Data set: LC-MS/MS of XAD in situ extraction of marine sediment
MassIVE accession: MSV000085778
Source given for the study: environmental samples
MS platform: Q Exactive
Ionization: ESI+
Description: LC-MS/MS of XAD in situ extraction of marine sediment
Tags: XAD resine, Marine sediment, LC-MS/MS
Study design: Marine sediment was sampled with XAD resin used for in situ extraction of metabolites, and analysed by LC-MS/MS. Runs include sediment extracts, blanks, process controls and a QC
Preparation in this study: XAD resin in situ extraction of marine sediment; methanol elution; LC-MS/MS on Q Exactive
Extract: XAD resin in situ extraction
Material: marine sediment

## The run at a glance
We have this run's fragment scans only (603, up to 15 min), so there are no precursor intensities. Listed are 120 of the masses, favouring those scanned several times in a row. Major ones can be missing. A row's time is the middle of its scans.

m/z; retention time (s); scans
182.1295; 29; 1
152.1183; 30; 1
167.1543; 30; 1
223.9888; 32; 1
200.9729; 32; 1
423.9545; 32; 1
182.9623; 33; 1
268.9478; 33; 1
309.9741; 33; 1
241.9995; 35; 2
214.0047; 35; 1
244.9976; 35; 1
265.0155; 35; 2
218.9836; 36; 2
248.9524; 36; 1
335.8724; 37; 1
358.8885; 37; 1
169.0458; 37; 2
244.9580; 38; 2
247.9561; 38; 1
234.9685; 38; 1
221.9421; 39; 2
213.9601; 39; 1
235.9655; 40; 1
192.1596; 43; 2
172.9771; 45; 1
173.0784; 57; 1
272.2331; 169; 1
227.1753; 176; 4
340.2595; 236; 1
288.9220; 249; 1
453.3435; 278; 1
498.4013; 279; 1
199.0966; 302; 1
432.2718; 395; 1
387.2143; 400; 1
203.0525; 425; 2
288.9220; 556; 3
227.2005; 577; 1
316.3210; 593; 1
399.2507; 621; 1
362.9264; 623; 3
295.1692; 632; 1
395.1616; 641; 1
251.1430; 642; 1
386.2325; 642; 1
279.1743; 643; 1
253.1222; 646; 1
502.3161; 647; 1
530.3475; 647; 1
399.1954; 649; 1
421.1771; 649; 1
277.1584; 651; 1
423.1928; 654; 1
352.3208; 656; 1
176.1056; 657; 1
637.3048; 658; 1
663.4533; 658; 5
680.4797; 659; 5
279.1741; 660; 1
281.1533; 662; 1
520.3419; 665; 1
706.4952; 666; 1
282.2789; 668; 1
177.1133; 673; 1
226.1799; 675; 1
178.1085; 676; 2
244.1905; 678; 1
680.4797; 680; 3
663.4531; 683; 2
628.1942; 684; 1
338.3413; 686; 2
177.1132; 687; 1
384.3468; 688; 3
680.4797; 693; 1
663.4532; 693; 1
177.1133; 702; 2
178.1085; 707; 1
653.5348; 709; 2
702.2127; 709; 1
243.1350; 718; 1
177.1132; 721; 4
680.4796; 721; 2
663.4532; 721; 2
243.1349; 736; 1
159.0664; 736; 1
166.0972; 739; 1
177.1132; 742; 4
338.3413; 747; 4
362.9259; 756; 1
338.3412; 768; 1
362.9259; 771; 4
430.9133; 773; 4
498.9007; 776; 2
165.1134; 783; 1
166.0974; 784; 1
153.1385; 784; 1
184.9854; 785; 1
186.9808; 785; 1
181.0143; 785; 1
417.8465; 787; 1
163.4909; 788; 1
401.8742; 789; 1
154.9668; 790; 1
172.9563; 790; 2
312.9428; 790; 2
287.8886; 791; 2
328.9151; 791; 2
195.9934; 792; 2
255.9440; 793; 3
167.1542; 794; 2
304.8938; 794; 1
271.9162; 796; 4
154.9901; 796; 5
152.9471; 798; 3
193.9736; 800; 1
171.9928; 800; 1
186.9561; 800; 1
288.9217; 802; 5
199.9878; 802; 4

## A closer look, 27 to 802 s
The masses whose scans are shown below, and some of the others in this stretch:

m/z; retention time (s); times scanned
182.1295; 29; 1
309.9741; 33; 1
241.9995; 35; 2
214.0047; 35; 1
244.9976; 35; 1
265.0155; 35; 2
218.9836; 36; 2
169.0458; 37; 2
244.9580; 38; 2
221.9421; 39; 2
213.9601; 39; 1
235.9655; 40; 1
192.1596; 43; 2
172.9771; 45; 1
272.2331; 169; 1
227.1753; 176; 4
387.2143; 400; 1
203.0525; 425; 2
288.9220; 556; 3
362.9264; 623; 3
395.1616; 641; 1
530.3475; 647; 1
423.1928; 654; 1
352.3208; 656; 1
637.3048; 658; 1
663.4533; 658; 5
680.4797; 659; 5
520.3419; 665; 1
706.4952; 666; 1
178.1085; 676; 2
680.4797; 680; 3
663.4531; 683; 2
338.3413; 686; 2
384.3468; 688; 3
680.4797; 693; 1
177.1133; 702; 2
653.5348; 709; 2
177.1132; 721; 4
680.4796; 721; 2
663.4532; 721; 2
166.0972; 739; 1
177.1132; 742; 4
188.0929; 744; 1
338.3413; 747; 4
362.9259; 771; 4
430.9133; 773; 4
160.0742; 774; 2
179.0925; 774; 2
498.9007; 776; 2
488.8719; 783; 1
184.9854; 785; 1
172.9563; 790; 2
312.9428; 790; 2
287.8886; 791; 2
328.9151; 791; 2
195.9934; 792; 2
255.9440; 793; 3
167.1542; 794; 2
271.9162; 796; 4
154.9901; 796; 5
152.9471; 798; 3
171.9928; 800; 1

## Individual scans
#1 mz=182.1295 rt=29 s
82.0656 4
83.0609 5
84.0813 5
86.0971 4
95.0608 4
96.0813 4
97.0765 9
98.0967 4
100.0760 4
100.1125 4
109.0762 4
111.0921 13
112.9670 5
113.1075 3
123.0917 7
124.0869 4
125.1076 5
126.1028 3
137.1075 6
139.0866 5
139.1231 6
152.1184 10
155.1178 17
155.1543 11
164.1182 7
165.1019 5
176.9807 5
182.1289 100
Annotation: Likely formula C9H15N3O ([M+H]+, ion C9H16N3O+). Estimated probability 0.80.
Peak assignments: 82.0656 = C5H8N+; 83.0609 = C4H7N2+; 84.0813 = C5H10N+; 86.0971 = C5H12N+; 95.0608 = C5H7N2+; 96.0813 = C6H10N+; 97.0765 = C5H9N2+; 98.0967 = C6H12N+; 100.0760 = C5H10NO+; 100.1125 = C6H14N+; 109.0762 = C6H9N2+; 111.0921 = C6H11N2+; 113.1075 = C6H13N2+; 123.0917 = C7H11N2+; 124.0869 = C6H10N3+; 125.1076 = C7H13N2+; 126.1028 = C6H12N3+; 137.1075 = C8H13N2+; 139.0866 = C7H11N2O+; 139.1231 = C8H15N2+; 152.1184 = C8H14N3+; 155.1178 = C8H15N2O+; 164.1182 = C9H14N3+; 165.1019 = C9H13N2O+; 182.1289 = C9H16N3O+ (precursor)

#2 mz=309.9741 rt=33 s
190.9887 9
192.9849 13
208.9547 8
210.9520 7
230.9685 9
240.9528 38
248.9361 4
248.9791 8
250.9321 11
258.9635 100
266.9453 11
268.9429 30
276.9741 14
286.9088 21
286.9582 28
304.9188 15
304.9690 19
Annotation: Reads as inorganic or metal-containing ion. Estimated probability 0.80.

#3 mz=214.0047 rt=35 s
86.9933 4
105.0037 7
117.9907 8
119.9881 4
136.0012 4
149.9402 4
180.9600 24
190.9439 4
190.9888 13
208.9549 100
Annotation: Reads as inorganic or metal-containing ion. Estimated probability 0.80.

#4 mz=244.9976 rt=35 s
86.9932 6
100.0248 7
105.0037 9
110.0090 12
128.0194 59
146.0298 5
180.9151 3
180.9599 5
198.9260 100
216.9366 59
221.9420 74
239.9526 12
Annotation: Reads as inorganic or metal-containing ion. Estimated probability 0.80.

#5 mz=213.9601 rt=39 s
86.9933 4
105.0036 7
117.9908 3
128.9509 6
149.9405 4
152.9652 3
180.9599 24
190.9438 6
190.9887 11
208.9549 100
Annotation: Reads as inorganic or metal-containing ion. Estimated probability 0.80.

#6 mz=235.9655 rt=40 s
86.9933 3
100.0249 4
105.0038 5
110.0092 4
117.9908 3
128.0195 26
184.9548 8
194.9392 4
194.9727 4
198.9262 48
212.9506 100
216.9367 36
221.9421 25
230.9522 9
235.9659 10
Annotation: Reads as inorganic or metal-containing ion. Estimated probability 0.80.

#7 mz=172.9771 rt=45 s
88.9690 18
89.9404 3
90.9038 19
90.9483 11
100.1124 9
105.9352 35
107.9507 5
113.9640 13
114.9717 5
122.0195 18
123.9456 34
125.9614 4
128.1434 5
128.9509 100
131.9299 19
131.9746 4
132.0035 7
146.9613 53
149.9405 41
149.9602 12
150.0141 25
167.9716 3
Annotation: Reads as inorganic or metal-containing ion. Estimated probability 0.80.

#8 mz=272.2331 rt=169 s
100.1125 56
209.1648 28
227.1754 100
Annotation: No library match. Formula candidates: C14H30N3O2+ 0.77. Top candidate: [M+H]+ of C14H29N3O2. Under C14H30N3O2+: assigned product ions: 227.1754 C12H23N2O2+, 209.1648 C12H21N2O+, 100.1125 C6H14N+. Losses from the precursor: C2H7N to 227.1754.

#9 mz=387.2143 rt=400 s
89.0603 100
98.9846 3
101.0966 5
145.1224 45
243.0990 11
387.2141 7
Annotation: [M+H]+ of C16H35O8P; best candidate, uncertain: bis[2-(2-butoxyethoxy)ethyl] hydrogen phosphate, CCCCOCCOCCOP(=O)(O)OCCOCCOCCCC. Estimated probability 0.69. Likely class: Organic phosphoric acids and derivatives.
Peak assignments: 89.0603 = C4H9O2+; 101.0966 = C6H13O+; 145.1224 = C8H17O2+; 243.0990 = C8H20O6P+; 387.2141 = C16H36O8P+ (precursor)
Possible structures for C16H35O8P [M+H]+ (probability): bis[2-(2-butoxyethoxy)ethyl] hydrogen phosphate, CCCCOCCOCCOP(=O)(O)OCCOCCOCCCC, p=0.69; none of these, p=0.31

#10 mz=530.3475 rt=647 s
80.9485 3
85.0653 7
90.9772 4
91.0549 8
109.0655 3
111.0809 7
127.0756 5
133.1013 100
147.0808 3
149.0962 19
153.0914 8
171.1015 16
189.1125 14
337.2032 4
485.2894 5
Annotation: Likely formula C31H44O6 ([M+NH4]+, ion C31H48NO6+). Estimated probability 0.89. Likely class: Benzene and substituted derivatives.
Peak assignments: 85.0653 = C5H9O+; 91.0549 = C7H7+; 111.0809 = C7H11O+; 127.0756 = C7H11O2+; 133.1013 = C10H13+; 149.0962 = C10H13O+; 153.0914 = C9H13O2+; 171.1015 = C9H15O3+; 189.1125 = C9H17O4+; 485.2894 = C29H41O6+

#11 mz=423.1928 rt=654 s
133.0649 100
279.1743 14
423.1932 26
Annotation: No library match. Formula candidates: C22H32O6P+ 0.42.

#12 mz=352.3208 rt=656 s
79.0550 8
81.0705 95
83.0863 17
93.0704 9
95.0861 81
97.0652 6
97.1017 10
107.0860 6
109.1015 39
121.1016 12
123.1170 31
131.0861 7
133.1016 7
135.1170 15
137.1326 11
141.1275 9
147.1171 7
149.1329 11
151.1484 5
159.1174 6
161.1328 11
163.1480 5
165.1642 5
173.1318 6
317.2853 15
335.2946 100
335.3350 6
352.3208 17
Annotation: Tentatively the lipid FA 22:3 (C22H38O2, [M+NH4]+). Estimated probability 0.55.
Peak assignments: 79.0550 = C6H7+; 81.0705 = C6H9+; 83.0863 = C6H11+; 93.0704 = C7H9+; 95.0861 = C7H11+; 97.0652 = C6H9O+; 97.1017 = C7H13+; 107.0860 = C8H11+; 109.1015 = C8H13+; 121.1016 = C9H13+; 123.1170 = C9H15+; 131.0861 = C10H11+; 133.1016 = C10H13+; 135.1170 = C10H15+; 137.1326 = C10H17+; 141.1275 = C9H17O+; 147.1171 = C11H15+; 149.1329 = C11H17+; 151.1484 = C11H19+; 159.1174 = C12H15+; 161.1328 = C12H17+; 163.1480 = C12H19+; 165.1642 = C12H21+; 317.2853 = C22H37O+; 335.2946 = C22H39O2+; 352.3208 = C22H42NO2+ (precursor)

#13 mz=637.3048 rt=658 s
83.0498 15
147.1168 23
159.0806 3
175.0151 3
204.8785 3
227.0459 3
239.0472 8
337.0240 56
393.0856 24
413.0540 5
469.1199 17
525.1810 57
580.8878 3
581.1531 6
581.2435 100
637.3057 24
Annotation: [M+H]+ of C33H50O8P2; best candidate, uncertain: CC(C)(C)c1ccc(OP2(=O)OCC3(CO2)COP(=O)(Oc2ccc(C(C)(C)C)cc2C(C)(C)C)OC3)c(C(C)(C)C)c1. Estimated probability 0.64. Likely class: Organic phosphoric acids and derivatives.
Peak assignments: 83.0498 = C5H7O+; 147.1168 = C11H15+; 239.0472 = C11H12O4P+; 337.0240 = C11H15O8P2+; 469.1199 = C21H27O8P2+; 525.1810 = C25H35O8P2+; 581.2435 = C29H43O8P2+; 637.3057 = C33H51O8P2+ (precursor)
Possible structures for C33H50O8P2 [M+H]+ (probability): CC(C)(C)c1ccc(OP2(=O)OCC3(CO2)COP(=O)(Oc2ccc(C(C)(C)C)cc2C(C)(C)C)OC3)c(C(C)(C)C)c1, p=0.64; none of these, p=0.36

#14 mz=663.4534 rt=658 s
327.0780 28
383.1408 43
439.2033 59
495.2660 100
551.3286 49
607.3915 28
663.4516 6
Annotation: Likely Tris(2,4-di-tert-butylphenyl)phosphate, CC(C)(C)c1ccc(OP(=O)(Oc2ccc(C(C)(C)C)cc2C(C)(C)C)Oc2ccc(C(C)(C)C)cc2C(C)(C)C)c(C(C)(C)C)c1 or a close isomer (C42H63O4P, [M+H]+). Estimated probability 0.73. Likely class: Organic phosphoric acids and derivatives.
Peak assignments: 327.0780 = C18H16O4P+; 383.1408 = C22H24O4P+; 439.2033 = C26H32O4P+; 495.2660 = C30H40O4P+; 551.3286 = C34H48O4P+; 607.3915 = C38H56O4P+; 663.4516 = C42H64O4P+ (precursor)
Possible structures for C42H63O4P [M+H]+ (probability): Tris(2,4-di-tert-butylphenyl)phosphate, CC(C)(C)c1ccc(OP(=O)(Oc2ccc(C(C)(C)C)cc2C(C)(C)C)Oc2ccc(C(C)(C)C)cc2C(C)(C)C)c(C(C)(C)C)c1, p=0.38; tris(3,5-ditert-butylphenyl) phosphate, CC(C)(C)c1cc(OP(=O)(Oc2cc(C(C)(C)C)cc(C(C)(C)C)c2)Oc2cc(C(C)(C)C)cc(C(C)(C)C)c2)cc(C(C)(C)C)c1, p=0.04; none of these, p=0.58

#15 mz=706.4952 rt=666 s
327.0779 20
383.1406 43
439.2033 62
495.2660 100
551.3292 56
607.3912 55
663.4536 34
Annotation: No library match. Formula candidates: C44H69NO4P+ 0.12.

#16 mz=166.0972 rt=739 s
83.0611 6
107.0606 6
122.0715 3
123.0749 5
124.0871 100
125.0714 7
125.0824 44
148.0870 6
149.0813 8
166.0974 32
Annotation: Likely formula C8H11N3O ([M+H]+, ion C8H12N3O+). Estimated probability 0.89.
Peak assignments: 83.0611 = C4H7N2+; 107.0606 = C6H7N2+; 124.0871 = C6H10N3+; 125.0714 = C6H9N2O+; 148.0870 = C8H10N3+; 166.0974 = C8H12N3O+ (precursor)
Possible structures for C8H11N3O [M+H]+ (probability): N-(2,5-dimethylpyrimidin-4-yl)acetamide, CC(=O)Nc1nc(C)ncc1C (in silico), p=0.09; CC(=O)Nc1cnc(C)nc1C (in silico), p=0.04; CC(=O)Nc1nc(C)cnc1C (in silico), p=0.04; none of these, p=0.83

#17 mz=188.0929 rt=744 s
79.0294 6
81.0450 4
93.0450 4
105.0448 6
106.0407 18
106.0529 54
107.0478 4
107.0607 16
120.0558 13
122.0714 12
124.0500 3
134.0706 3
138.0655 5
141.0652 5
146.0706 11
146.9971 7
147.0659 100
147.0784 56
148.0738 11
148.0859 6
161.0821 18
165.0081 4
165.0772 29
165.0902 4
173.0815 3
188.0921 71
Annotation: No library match. No formula scored well. Losses from the precursor: HCN to 161.0821. Small ions: 120.0558 C6H6N3+, 107.0607 C6H7N2+, 105.0448 C6H5N2+, 79.0294 C4H3N2+.

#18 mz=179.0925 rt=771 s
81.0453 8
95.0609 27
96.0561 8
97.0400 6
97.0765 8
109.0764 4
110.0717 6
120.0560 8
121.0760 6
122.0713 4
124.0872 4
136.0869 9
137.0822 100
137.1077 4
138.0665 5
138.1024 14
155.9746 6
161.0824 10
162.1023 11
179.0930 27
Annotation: Likely formula C8H10N4O ([M+H]+, ion C8H11N4O+). Estimated probability 0.81.
Peak assignments: 81.0453 = C4H5N2+; 95.0609 = C5H7N2+; 96.0561 = C4H6N3+; 97.0400 = C4H5N2O+; 97.0765 = C5H9N2+; 110.0717 = C5H8N3+; 120.0560 = C6H6N3+; 121.0760 = C7H9N2+; 124.0872 = C6H10N3+; 136.0869 = C7H10N3+; 137.0822 = C6H9N4+; 138.0665 = C6H8N3O+; 161.0824 = C8H9N4+; 179.0930 = C8H11N4O+ (precursor)

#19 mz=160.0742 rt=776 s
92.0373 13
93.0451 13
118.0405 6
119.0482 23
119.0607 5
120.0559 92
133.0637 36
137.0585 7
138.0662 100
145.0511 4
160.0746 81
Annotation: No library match. No formula scored well. Losses from the precursor: HCN to 133.0637. Small ions: 120.0559 C6H6N3+, 118.0405 C6H4N3+, 93.0451 C5H5N2+.

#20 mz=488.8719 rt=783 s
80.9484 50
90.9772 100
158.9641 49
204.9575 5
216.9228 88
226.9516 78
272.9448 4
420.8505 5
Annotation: Reads as inorganic or metal-containing ion. Estimated probability 0.80.

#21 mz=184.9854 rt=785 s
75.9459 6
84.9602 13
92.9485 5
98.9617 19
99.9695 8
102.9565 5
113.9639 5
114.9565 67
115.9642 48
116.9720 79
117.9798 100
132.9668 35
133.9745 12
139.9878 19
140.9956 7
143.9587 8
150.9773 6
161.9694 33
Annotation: Reads as inorganic or metal-containing ion. Estimated probability 0.80.

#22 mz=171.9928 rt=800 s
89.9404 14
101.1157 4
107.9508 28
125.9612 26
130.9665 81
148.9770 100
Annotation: Reads as inorganic or metal-containing ion. Estimated probability 0.80.

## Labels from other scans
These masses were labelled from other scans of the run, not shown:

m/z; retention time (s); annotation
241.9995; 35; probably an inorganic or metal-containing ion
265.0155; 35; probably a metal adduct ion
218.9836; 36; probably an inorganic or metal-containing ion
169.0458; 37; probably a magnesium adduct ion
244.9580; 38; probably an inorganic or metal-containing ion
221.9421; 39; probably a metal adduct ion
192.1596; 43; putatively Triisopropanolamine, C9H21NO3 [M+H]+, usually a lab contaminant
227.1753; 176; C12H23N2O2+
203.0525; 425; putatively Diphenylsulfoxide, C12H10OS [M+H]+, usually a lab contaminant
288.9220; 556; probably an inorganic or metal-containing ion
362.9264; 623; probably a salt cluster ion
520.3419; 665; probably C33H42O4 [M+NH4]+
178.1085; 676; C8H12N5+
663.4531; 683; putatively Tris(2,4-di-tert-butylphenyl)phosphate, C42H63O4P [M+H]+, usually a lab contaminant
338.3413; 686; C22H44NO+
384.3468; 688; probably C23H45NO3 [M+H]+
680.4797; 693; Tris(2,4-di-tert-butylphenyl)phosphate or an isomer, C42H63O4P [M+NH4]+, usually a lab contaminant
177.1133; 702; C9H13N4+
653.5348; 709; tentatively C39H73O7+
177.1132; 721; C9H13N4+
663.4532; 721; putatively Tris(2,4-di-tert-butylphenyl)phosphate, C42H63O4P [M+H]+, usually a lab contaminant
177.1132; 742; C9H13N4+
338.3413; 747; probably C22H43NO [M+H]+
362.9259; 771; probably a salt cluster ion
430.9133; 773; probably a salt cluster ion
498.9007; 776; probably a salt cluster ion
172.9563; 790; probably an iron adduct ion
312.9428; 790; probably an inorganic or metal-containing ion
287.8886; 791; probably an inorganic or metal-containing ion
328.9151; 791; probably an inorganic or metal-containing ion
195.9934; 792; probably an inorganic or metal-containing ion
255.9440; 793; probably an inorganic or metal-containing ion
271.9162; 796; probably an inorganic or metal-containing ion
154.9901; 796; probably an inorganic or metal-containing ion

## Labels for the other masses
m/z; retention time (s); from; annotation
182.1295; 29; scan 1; probably C9H15N3O [M+H]+
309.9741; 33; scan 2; probably an inorganic or metal-containing ion
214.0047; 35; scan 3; probably an inorganic or metal-containing ion
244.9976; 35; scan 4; probably an inorganic or metal-containing ion
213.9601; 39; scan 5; probably an inorganic or metal-containing ion
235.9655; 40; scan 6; probably an inorganic or metal-containing ion
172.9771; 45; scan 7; probably an inorganic or metal-containing ion
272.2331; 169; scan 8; unknown
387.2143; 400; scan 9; tentatively bis[2-(2-butoxyethoxy)ethyl] hydrogen phosphate, C16H35O8P [M+H]+, usually a lab contaminant
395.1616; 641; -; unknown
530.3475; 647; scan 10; probably C31H44O6 [M+NH4]+
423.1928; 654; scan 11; unknown
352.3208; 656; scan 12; tentatively FA 22:3, C22H38O2 [M+NH4]+
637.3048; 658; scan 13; tentatively CC(C)(C)c1ccc(OP2(=O)OCC3(CO2)COP(=O)(Oc2ccc(C(C)(C)C)cc2C(C)(C)C)OC3)c(C(C)(C)C)c1, C33H50O8P2 [M+H]+, usually a lab contaminant
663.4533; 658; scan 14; likely Tris(2,4-di-tert-butylphenyl)phosphate or an isomer, C42H63O4P [M+H]+, usually a lab contaminant
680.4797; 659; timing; probably [M+NH4]+ of the molecule that gives 663.4533 (likely Tris(2,4-di-tert-butylphenyl)phosphate or an isomer), usually a lab contaminant
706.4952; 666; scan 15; unknown
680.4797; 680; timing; probably [M+NH4]+ of the molecule that gives 663.4531 (putatively Tris(2,4-di-tert-butylphenyl)phosphate), usually a lab contaminant
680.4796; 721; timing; probably [M+NH4]+ of the molecule that gives 663.4532 (putatively Tris(2,4-di-tert-butylphenyl)phosphate), usually a lab contaminant
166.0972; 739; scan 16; probably C8H11N3O [M+H]+
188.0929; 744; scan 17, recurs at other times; unknown (perhaps background, or a peak's tail)
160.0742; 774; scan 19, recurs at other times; unknown (perhaps background, or a peak's tail)
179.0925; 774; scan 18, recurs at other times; probably C8H10N4O [M+H]+ (perhaps background, or a peak's tail)
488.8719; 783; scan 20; probably an inorganic or metal-containing ion
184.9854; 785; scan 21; probably an inorganic or metal-containing ion
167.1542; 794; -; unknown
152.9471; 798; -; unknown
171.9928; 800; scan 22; probably an inorganic or metal-containing ion

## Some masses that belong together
- At 658 s, 2 masses probably come from one molecule, likely Tris(2,4-di-tert-butylphenyl)phosphate or an isomer (C42H63O4P), usually a lab contaminant: 663.4533 [M+H]+ and 680.4797 [M+NH4]+.
- At 683 s, 2 masses probably come from one molecule, putatively Tris(2,4-di-tert-butylphenyl)phosphate (C42H63O4P), usually a lab contaminant: 663.4531 [M+H]+ and 680.4797 [M+NH4]+.
- At 721 s, 2 masses probably come from one molecule, putatively Tris(2,4-di-tert-butylphenyl)phosphate (C42H63O4P), usually a lab contaminant: 663.4532 [M+H]+ and 680.4796 [M+NH4]+.